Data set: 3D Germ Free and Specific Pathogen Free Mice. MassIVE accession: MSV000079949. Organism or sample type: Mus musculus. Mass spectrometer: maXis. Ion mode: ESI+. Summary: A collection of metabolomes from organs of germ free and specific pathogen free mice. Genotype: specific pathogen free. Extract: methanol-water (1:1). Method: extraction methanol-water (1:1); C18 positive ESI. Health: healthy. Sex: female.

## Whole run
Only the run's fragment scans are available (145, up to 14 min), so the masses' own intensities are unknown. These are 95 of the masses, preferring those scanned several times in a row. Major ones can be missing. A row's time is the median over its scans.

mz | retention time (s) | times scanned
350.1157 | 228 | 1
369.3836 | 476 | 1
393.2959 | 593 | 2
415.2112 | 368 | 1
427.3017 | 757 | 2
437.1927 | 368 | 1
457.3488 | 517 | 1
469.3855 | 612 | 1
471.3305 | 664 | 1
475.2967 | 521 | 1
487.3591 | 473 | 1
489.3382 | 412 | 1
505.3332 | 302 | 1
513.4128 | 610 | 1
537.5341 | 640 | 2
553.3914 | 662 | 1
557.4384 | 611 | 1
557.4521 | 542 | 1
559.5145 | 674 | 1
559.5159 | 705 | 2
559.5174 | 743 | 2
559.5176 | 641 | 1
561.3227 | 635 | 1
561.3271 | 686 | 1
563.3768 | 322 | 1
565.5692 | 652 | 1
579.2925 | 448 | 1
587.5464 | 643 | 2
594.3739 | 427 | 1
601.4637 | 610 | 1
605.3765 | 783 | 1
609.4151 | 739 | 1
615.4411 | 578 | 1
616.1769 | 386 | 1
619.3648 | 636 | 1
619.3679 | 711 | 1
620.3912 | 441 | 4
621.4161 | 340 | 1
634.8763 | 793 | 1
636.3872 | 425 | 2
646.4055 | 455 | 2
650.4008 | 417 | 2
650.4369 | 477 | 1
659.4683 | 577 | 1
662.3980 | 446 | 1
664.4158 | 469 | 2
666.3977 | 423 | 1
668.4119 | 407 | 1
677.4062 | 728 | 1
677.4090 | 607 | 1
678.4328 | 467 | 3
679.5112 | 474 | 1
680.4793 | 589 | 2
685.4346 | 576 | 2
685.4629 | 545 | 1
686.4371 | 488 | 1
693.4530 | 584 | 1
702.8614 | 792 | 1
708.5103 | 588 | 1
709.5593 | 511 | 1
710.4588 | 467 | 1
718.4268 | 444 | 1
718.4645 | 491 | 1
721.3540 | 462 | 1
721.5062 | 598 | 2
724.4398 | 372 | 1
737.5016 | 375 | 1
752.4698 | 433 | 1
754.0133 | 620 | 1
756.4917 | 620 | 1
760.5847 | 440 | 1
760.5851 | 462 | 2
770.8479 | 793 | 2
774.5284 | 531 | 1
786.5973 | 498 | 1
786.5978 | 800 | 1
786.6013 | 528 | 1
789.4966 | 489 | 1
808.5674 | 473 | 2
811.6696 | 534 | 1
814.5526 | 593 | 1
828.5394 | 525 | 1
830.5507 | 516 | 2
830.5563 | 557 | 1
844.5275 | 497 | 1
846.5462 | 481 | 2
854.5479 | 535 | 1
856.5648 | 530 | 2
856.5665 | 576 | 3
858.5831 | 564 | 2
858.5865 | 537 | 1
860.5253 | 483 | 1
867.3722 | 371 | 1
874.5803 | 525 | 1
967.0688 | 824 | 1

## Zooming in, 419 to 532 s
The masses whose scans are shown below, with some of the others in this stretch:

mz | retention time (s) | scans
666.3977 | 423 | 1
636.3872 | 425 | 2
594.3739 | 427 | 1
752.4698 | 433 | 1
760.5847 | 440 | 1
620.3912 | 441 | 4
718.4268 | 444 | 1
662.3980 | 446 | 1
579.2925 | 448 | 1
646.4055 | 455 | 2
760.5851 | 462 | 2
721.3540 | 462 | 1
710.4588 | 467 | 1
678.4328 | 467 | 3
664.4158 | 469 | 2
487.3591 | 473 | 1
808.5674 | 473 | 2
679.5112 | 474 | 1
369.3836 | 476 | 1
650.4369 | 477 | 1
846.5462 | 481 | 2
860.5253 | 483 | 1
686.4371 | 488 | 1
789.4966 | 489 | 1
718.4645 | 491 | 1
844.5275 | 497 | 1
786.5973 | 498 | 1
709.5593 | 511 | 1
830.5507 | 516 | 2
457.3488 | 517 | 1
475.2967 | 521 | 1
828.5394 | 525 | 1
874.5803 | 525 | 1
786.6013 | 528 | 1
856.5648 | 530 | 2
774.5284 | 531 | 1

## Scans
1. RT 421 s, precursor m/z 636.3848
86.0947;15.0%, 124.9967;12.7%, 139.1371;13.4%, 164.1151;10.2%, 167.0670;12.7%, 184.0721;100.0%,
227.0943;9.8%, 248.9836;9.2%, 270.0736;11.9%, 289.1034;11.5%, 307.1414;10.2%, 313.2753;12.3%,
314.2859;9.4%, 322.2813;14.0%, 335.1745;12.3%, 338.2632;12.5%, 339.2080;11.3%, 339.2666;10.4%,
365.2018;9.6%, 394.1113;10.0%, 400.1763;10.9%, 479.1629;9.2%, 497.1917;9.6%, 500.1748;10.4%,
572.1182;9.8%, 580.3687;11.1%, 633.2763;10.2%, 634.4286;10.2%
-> Best ion formula, uncertain: C31H59NO10P+.
Peak formulas, by exact mass:
- 270.0736 = C8H17NO7P+
- 289.1034 = C9H22O8P+
- 307.1414 = C16H21NO5+•
- 313.2753 = C19H37O3+
- 314.2859 = C22H36N+
- 335.1745 = C18H25NO5+•
- 339.2080 = C19H32O3P+

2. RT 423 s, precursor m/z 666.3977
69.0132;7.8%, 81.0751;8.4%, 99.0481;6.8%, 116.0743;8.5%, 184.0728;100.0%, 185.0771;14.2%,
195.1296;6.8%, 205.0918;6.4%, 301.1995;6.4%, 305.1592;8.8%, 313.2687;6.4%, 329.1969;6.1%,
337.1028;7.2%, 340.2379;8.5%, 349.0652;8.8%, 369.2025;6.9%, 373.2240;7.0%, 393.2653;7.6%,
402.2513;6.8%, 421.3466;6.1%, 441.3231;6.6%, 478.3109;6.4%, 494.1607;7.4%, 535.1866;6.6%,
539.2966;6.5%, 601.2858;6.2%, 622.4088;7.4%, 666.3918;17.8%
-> Likely the lipid PC 24:2;O3 (C32H60NO11P, [M+H]+).
Peak formulas, by exact mass:
- 301.1995 = C16H29O5+
- 305.1592 = C14H25O7+
- 329.1969 = C17H29O6+
- 369.2025 = C16H34O7P+
- 373.2240 = C19H33O7+
- 393.2653 = C23H37O5+
- 441.3231 = C25H45O6+
- 539.2966 = C25H48O10P+ (C7H13NO lost)
- 622.4088 = C31H61NO9P+ (CO2 lost)
- 666.3918 = C32H61NO11P+ (precursor)

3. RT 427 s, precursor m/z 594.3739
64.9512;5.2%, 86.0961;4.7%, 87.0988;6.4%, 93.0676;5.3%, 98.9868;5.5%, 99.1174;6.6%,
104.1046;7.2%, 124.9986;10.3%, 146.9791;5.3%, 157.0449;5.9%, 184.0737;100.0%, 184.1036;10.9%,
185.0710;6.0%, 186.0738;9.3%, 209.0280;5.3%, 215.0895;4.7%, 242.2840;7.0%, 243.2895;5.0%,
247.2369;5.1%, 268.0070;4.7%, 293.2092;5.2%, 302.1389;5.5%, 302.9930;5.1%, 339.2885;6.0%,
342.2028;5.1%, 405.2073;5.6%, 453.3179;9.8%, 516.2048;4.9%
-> A weak lead: PC 21:1;O, C29H56NO9P, [M+H]+.
Peak formulas, by exact mass:
- 86.0961 = C5H12N+
- 99.1174 = C7H15+
- 242.2840 = C16H36N+
- 302.1389 = C17H20NO4+
- 339.2885 = C21H39O3+
- 342.2028 = C14H33NO6P+

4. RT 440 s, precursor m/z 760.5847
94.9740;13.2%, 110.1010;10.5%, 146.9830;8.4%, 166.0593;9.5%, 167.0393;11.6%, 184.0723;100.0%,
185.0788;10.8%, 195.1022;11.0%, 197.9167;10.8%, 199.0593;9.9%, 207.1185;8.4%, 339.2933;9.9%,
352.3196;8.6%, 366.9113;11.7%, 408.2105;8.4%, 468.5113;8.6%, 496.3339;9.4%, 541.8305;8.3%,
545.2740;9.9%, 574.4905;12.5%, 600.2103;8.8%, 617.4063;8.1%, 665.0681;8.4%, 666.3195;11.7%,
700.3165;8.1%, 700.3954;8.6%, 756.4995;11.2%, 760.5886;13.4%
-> Likely the lipid PC 34:1 (C42H82NO8P, [M+H]+).
Peak formulas, by exact mass:
- 195.1022 = C11H15O3+
- 199.0593 = C9H11O5+
- 352.3196 = C22H42NO2+
- 468.5113 = C31H66NO+
- 760.5886 = C42H83NO8P+ (precursor)

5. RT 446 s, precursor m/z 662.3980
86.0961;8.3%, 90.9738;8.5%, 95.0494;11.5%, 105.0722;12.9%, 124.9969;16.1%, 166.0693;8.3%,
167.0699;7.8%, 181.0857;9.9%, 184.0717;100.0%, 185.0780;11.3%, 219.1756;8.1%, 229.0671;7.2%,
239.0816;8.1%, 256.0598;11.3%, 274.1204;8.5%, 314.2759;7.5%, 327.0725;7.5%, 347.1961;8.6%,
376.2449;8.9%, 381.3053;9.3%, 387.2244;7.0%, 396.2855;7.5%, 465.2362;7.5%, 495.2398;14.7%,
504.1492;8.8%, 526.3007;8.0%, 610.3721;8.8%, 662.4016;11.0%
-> Best ion formula, uncertain: C33H61NO10P+. This scan alone may not settle the call.

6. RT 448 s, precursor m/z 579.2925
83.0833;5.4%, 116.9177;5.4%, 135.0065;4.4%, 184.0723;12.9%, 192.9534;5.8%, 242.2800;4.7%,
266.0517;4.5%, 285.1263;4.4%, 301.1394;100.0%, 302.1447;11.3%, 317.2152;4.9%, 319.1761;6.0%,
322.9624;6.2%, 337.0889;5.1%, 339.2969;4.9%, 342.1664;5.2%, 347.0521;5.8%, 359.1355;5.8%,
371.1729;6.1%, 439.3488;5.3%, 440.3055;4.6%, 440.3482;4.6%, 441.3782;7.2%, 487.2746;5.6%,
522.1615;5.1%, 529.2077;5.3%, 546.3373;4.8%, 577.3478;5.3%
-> Best ion formula, uncertain: C32H44NaO8+.
Peak formulas, by exact mass:
- 301.1394 = C16H22NaO4+
- 319.1761 = C15H27O7+
- 337.0889 = C14H18NaO8+

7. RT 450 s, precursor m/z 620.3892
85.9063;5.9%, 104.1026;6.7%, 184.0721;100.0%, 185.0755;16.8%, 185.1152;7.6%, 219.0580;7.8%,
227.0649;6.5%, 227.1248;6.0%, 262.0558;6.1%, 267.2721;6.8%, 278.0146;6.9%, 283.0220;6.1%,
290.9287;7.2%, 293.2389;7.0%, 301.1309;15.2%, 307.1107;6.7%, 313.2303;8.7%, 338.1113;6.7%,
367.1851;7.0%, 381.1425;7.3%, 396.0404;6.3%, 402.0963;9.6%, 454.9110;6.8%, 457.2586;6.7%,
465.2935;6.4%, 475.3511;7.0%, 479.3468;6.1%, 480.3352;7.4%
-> Best ion formula, uncertain: C31H59NO9P+. This scan alone may not settle the call.
Peak formulas, by exact mass:
- 301.1309 = C17H19NO4+•
- 479.3468 = C25H52O6P+ (C6H7NO3 lost)

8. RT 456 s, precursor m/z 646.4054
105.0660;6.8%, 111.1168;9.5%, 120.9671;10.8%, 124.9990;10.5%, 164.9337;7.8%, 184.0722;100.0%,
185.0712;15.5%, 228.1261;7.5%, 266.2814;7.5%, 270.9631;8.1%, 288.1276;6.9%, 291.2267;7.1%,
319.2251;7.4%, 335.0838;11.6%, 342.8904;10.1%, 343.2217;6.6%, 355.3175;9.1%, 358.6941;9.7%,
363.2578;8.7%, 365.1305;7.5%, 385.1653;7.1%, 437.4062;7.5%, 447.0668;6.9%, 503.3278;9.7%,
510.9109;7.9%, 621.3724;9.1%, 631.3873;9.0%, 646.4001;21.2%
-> A weak lead: PS 27:1, C33H62NO10P, [M+H-H2O]+.
Peak formulas, by exact mass:
- 111.1168 = C8H15+
- 124.9990 = C2H6O4P+
- 319.2251 = C20H31O3+
- 503.3278 = C30H48O4P+
- 646.4001 = C33H61NO9P+ (precursor)

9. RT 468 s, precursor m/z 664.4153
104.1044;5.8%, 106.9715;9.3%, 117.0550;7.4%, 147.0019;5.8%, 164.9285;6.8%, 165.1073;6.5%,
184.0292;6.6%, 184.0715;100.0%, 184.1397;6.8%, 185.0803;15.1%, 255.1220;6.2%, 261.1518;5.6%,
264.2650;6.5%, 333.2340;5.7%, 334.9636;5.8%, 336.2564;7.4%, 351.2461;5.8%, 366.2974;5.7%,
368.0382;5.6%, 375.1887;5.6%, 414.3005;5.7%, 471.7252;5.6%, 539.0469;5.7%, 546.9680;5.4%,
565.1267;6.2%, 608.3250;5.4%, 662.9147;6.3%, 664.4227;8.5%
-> Small ions: 117.0550 C5H9O3+. No formula scored well. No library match.

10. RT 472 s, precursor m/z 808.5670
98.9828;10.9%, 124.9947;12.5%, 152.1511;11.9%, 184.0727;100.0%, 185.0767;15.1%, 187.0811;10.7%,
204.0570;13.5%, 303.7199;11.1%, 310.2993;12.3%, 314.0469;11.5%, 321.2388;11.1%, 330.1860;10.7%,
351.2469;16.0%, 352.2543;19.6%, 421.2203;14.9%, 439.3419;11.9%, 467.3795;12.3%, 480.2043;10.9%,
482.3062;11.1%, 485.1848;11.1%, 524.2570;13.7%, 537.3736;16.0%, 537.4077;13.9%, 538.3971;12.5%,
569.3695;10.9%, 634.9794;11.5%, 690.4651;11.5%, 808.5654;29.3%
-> Likely formula C42H82NO11P ([M+H]+, ion C42H83NO11P+). This scan alone may not settle the call.
Ranked candidates:
- 0.35 CCCCCCCCCCCCCCCC(=O)OCC(COP(=O)([O-])OCC[N+](C)(C)C)OC(=O)CCCCCCCC1OOC(CCCCCCCC)O1 as [M+H]+
- 0.08 CCCCCCCCCCCCCCCC(=O)OCC(COP(=O)(O)OCC[N+](C)(C)C)OC(=O)CCCCCCCC1OOOC1CCCCCCCC as [M]+
- 0.57 other
Peak formulas, by exact mass:
- 330.1860 = C23H24NO+
- 439.3419 = C26H47O5+
- 690.4651 = C40H67O7P+•
- 808.5654 = C42H83NO11P+ (precursor)

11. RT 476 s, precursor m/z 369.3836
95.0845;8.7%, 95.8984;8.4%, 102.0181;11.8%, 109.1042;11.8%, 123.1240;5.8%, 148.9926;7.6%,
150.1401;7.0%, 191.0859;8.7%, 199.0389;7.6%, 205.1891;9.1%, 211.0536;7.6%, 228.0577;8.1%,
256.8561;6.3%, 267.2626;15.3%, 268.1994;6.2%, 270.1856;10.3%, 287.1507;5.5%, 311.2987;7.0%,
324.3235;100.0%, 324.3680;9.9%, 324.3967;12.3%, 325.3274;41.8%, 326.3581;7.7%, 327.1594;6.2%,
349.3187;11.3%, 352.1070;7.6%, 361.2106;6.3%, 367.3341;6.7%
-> Best ion formula, uncertain: C23H49N2O+.

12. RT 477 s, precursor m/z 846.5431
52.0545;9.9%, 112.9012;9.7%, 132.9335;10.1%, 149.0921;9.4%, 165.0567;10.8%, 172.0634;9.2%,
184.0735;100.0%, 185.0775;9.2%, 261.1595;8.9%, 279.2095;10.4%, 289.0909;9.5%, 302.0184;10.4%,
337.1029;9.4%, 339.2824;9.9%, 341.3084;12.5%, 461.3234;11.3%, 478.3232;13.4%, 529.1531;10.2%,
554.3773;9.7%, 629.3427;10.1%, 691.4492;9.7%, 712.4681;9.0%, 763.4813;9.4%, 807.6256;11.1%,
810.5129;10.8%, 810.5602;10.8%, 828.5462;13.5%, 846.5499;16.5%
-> Best ion formula, uncertain: C44H81NO12P+. This scan alone may not settle the call.
Peak formulas, by exact mass:
- 165.0567 = C12H7N+•
- 289.0909 = C12H17O8+
- 302.0184 = C11H11O8P+•
- 341.3084 = C24H39N+•
- 461.3234 = C28H45O5+
- 478.3232 = C28H47O4P+•
- 629.3427 = C32H54O10P+
- 712.4681 = C42H67NO6P+
- 846.5499 = C44H81NO12P+ (precursor)

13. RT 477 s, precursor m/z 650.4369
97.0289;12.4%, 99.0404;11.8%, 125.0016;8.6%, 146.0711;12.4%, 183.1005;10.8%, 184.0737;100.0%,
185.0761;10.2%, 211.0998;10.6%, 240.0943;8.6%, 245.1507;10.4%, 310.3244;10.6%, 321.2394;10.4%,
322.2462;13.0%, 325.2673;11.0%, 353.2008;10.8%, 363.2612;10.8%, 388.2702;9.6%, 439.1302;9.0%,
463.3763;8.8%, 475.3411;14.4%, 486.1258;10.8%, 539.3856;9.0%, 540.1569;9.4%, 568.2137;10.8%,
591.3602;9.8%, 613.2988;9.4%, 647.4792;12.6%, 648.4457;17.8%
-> Likely formula C33H64NO9P ([M+H]+, ion C33H65NO9P+). This scan alone may not settle the call.
Peak formulas, by exact mass:
- 97.0289 = C5H5O2+
- 183.1005 = C10H15O3+
- 211.0998 = C14H13NO+•
- 388.2702 = C20H38NO6+
- 463.3763 = C29H51O4+
- 539.3856 = C31H56O5P+

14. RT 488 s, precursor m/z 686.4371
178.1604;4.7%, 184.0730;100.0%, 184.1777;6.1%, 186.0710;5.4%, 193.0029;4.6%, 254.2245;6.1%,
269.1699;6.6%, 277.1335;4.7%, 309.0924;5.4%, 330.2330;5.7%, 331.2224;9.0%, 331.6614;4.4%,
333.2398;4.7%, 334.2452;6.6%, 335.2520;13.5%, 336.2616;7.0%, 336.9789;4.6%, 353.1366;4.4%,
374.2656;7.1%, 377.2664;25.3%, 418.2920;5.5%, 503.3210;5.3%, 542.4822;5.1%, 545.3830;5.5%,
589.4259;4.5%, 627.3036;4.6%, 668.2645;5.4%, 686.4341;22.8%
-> A weak lead: PS O-30:4, C36H64NO9P, [M+H]+.
Peak formulas, by exact mass:
- 377.2664 = C23H37O4+

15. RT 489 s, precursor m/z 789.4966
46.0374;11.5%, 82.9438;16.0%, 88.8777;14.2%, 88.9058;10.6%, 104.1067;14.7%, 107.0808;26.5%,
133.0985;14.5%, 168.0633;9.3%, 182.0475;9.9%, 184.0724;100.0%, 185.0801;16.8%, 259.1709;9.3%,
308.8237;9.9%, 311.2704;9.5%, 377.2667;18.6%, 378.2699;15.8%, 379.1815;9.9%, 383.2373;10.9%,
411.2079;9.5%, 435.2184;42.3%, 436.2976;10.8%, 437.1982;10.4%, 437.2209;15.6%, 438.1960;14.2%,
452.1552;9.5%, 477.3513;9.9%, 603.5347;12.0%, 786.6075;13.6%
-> Small ions: 107.0808 C3H11N2O2+, 104.1067 C5H14NO+. No formula scored well. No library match.

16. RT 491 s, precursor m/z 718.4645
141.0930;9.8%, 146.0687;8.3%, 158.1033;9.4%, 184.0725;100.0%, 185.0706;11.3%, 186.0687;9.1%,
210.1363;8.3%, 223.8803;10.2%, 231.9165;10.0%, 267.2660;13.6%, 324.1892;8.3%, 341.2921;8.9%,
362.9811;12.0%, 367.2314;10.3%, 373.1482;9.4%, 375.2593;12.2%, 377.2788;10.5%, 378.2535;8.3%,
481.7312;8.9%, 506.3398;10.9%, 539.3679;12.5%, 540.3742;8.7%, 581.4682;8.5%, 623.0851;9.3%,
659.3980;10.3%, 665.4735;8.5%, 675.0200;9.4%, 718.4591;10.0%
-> A weak lead: PS 31:2, C37H68NO10P, [M+H]+.
Peak formulas, by exact mass:
- 581.4682 = C35H66O4P+ (C2H3NO6 lost)
- 718.4591 = C37H69NO10P+ (precursor)

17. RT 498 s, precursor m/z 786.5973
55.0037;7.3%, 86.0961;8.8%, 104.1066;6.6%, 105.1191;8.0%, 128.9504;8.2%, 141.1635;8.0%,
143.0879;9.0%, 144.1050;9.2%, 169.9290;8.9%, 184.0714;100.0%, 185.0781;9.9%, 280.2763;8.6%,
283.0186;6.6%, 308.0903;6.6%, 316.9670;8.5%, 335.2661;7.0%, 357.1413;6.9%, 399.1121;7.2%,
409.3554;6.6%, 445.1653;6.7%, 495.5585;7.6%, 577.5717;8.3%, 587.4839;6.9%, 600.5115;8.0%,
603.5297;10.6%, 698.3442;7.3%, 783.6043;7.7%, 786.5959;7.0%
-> Composition C44H85NO8P+; not identified further.

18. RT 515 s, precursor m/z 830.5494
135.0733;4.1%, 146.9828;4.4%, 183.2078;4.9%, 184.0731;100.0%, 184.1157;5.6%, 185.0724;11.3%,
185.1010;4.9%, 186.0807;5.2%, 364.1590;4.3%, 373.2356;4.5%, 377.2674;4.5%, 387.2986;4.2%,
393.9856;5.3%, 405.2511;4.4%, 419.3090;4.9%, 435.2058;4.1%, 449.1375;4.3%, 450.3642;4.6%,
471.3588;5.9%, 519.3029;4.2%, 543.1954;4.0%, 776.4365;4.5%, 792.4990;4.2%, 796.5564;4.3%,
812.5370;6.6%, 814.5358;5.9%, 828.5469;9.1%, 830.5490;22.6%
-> Composition C44H81NO11P+; not identified further. This scan alone may not settle the call.
Peak formulas, by exact mass:
- 377.2674 = C23H37O4+
- 435.2058 = C27H32O3P+
- 471.3588 = C27H52O4P+
- 830.5490 = C44H81NO11P+ (precursor)

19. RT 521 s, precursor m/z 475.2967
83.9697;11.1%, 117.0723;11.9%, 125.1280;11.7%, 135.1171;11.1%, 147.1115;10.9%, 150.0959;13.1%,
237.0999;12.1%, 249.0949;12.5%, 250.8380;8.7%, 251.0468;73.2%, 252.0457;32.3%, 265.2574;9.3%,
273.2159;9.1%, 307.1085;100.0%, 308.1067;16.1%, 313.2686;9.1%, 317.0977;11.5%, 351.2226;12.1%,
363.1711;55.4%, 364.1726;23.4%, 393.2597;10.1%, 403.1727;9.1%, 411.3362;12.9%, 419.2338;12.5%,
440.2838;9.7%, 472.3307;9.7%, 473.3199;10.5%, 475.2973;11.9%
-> Best ion formula, uncertain: C28H44O4P+. Likely class: Organic phosphoric acids and derivatives.
Ranked candidates for C28H43O4P [M+H]+:
- 0.20 CC(C)(C)CC(C)(C)c1ccc(OP(=O)(O)Oc2ccc(C(C)(C)CC(C)(C)C)cc2)cc1
- 0.10 bis(2,4-ditert-butylphenyl) hydrogen phosphate, CC(C)(C)c1ccc(OP(=O)(O)Oc2ccc(C(C)(C)C)cc2C(C)(C)C)c(C(C)(C)C)c1
- 0.03 bis(4-tert-butylphenyl) 2-ethylhexyl phosphate, CCCCC(CC)COP(=O)(Oc1ccc(C(C)(C)C)cc1)Oc1ccc(C(C)(C)C)cc1
- 0.67 other
Peak formulas, by exact mass:
- 135.1171 = C10H15+
- 251.0468 = C12H12O4P+
- 307.1085 = C16H20O4P+ (C12H24 lost)
- 363.1711 = C20H28O4P+ (C8H16 lost)
- 419.2338 = C24H36O4P+ (C4H8 lost)
- 475.2973 = C28H44O4P+ (precursor)

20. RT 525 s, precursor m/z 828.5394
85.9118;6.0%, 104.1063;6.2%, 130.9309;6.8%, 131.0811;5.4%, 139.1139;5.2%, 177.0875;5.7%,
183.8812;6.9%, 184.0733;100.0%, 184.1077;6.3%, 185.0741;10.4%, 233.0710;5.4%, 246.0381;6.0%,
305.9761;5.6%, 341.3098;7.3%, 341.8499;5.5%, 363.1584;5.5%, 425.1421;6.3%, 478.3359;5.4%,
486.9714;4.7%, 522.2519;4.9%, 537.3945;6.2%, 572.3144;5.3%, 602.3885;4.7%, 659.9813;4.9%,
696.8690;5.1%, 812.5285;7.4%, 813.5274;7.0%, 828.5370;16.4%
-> Likely formula C44H78NO11P ([M+H]+, ion C44H79NO11P+).
Peak formulas, by exact mass:
- 104.1063 = C5H14NO+
- 478.3359 = C24H48NO8+
- 828.5370 = C44H79NO11P+ (precursor)

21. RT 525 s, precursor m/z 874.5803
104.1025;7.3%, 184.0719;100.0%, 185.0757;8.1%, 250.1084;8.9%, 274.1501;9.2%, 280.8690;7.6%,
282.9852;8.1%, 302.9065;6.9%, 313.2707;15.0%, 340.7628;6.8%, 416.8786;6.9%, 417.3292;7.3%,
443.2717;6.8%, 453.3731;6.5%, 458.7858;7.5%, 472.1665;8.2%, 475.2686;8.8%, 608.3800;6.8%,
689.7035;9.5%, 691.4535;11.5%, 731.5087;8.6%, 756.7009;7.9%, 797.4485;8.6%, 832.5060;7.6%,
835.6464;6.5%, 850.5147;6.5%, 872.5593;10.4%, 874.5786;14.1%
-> Best ion formula, uncertain: C46H85NO12P+.
Peak formulas, by exact mass:
- 250.1084 = C13H16NO4+
- 282.9852 = C7H8O10P+
- 691.4535 = C36H68O10P+ (C10H17NO2 lost)
- 874.5786 = C46H85NO12P+ (precursor)

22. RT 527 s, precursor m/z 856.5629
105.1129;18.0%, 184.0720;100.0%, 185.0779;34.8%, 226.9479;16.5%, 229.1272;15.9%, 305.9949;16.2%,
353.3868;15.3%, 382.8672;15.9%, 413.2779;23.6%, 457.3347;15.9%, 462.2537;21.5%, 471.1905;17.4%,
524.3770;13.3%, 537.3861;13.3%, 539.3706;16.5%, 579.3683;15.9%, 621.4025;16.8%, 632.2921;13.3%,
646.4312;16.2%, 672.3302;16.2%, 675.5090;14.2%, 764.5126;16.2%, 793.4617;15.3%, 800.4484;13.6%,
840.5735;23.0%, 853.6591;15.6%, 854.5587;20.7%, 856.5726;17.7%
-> Best ion formula, uncertain: C46H83NO11P+. This scan alone may not settle the call.

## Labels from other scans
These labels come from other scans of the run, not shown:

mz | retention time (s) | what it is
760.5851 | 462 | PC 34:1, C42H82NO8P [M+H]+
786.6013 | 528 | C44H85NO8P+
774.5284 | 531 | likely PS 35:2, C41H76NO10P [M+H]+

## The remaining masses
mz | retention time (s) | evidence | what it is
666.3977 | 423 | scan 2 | likely PC 24:2;O3, C32H60NO11P [M+H]+
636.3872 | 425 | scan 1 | tentatively C31H59NO10P+
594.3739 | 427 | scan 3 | tentatively PC 21:1;O, C29H56NO9P [M+H]+
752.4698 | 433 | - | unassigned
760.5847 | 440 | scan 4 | likely PC 34:1, C42H82NO8P [M+H]+
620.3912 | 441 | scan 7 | tentatively C31H59NO9P+
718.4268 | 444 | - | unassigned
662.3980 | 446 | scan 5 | tentatively C33H61NO10P+
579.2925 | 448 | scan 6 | tentatively C32H44NaO8+
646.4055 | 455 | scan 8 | tentatively PS 27:1, C33H62NO10P [M+H-H2O]+
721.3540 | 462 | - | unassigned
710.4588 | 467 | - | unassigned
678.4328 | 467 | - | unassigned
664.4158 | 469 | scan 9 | unassigned
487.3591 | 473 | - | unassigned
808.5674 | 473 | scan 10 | probably C42H82NO11P [M+H]+
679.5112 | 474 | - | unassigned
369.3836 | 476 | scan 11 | tentatively C23H49N2O+
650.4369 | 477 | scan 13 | probably C33H64NO9P [M+H]+
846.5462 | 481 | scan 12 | tentatively C44H81NO12P+
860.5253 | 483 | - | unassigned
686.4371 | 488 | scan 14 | tentatively PS O-30:4, C36H64NO9P [M+H]+
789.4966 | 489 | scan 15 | unassigned
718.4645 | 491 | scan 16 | tentatively PS 31:2, C37H68NO10P [M+H]+
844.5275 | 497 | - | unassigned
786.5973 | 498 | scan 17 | probably C44H85NO8P+
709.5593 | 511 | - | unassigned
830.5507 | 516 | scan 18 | probably C44H81NO11P+
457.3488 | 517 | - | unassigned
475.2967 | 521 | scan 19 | tentatively C28H44O4P+
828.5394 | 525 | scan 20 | probably C44H78NO11P [M+H]+
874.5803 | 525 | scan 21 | tentatively C46H85NO12P+
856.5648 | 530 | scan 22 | tentatively C46H83NO11P+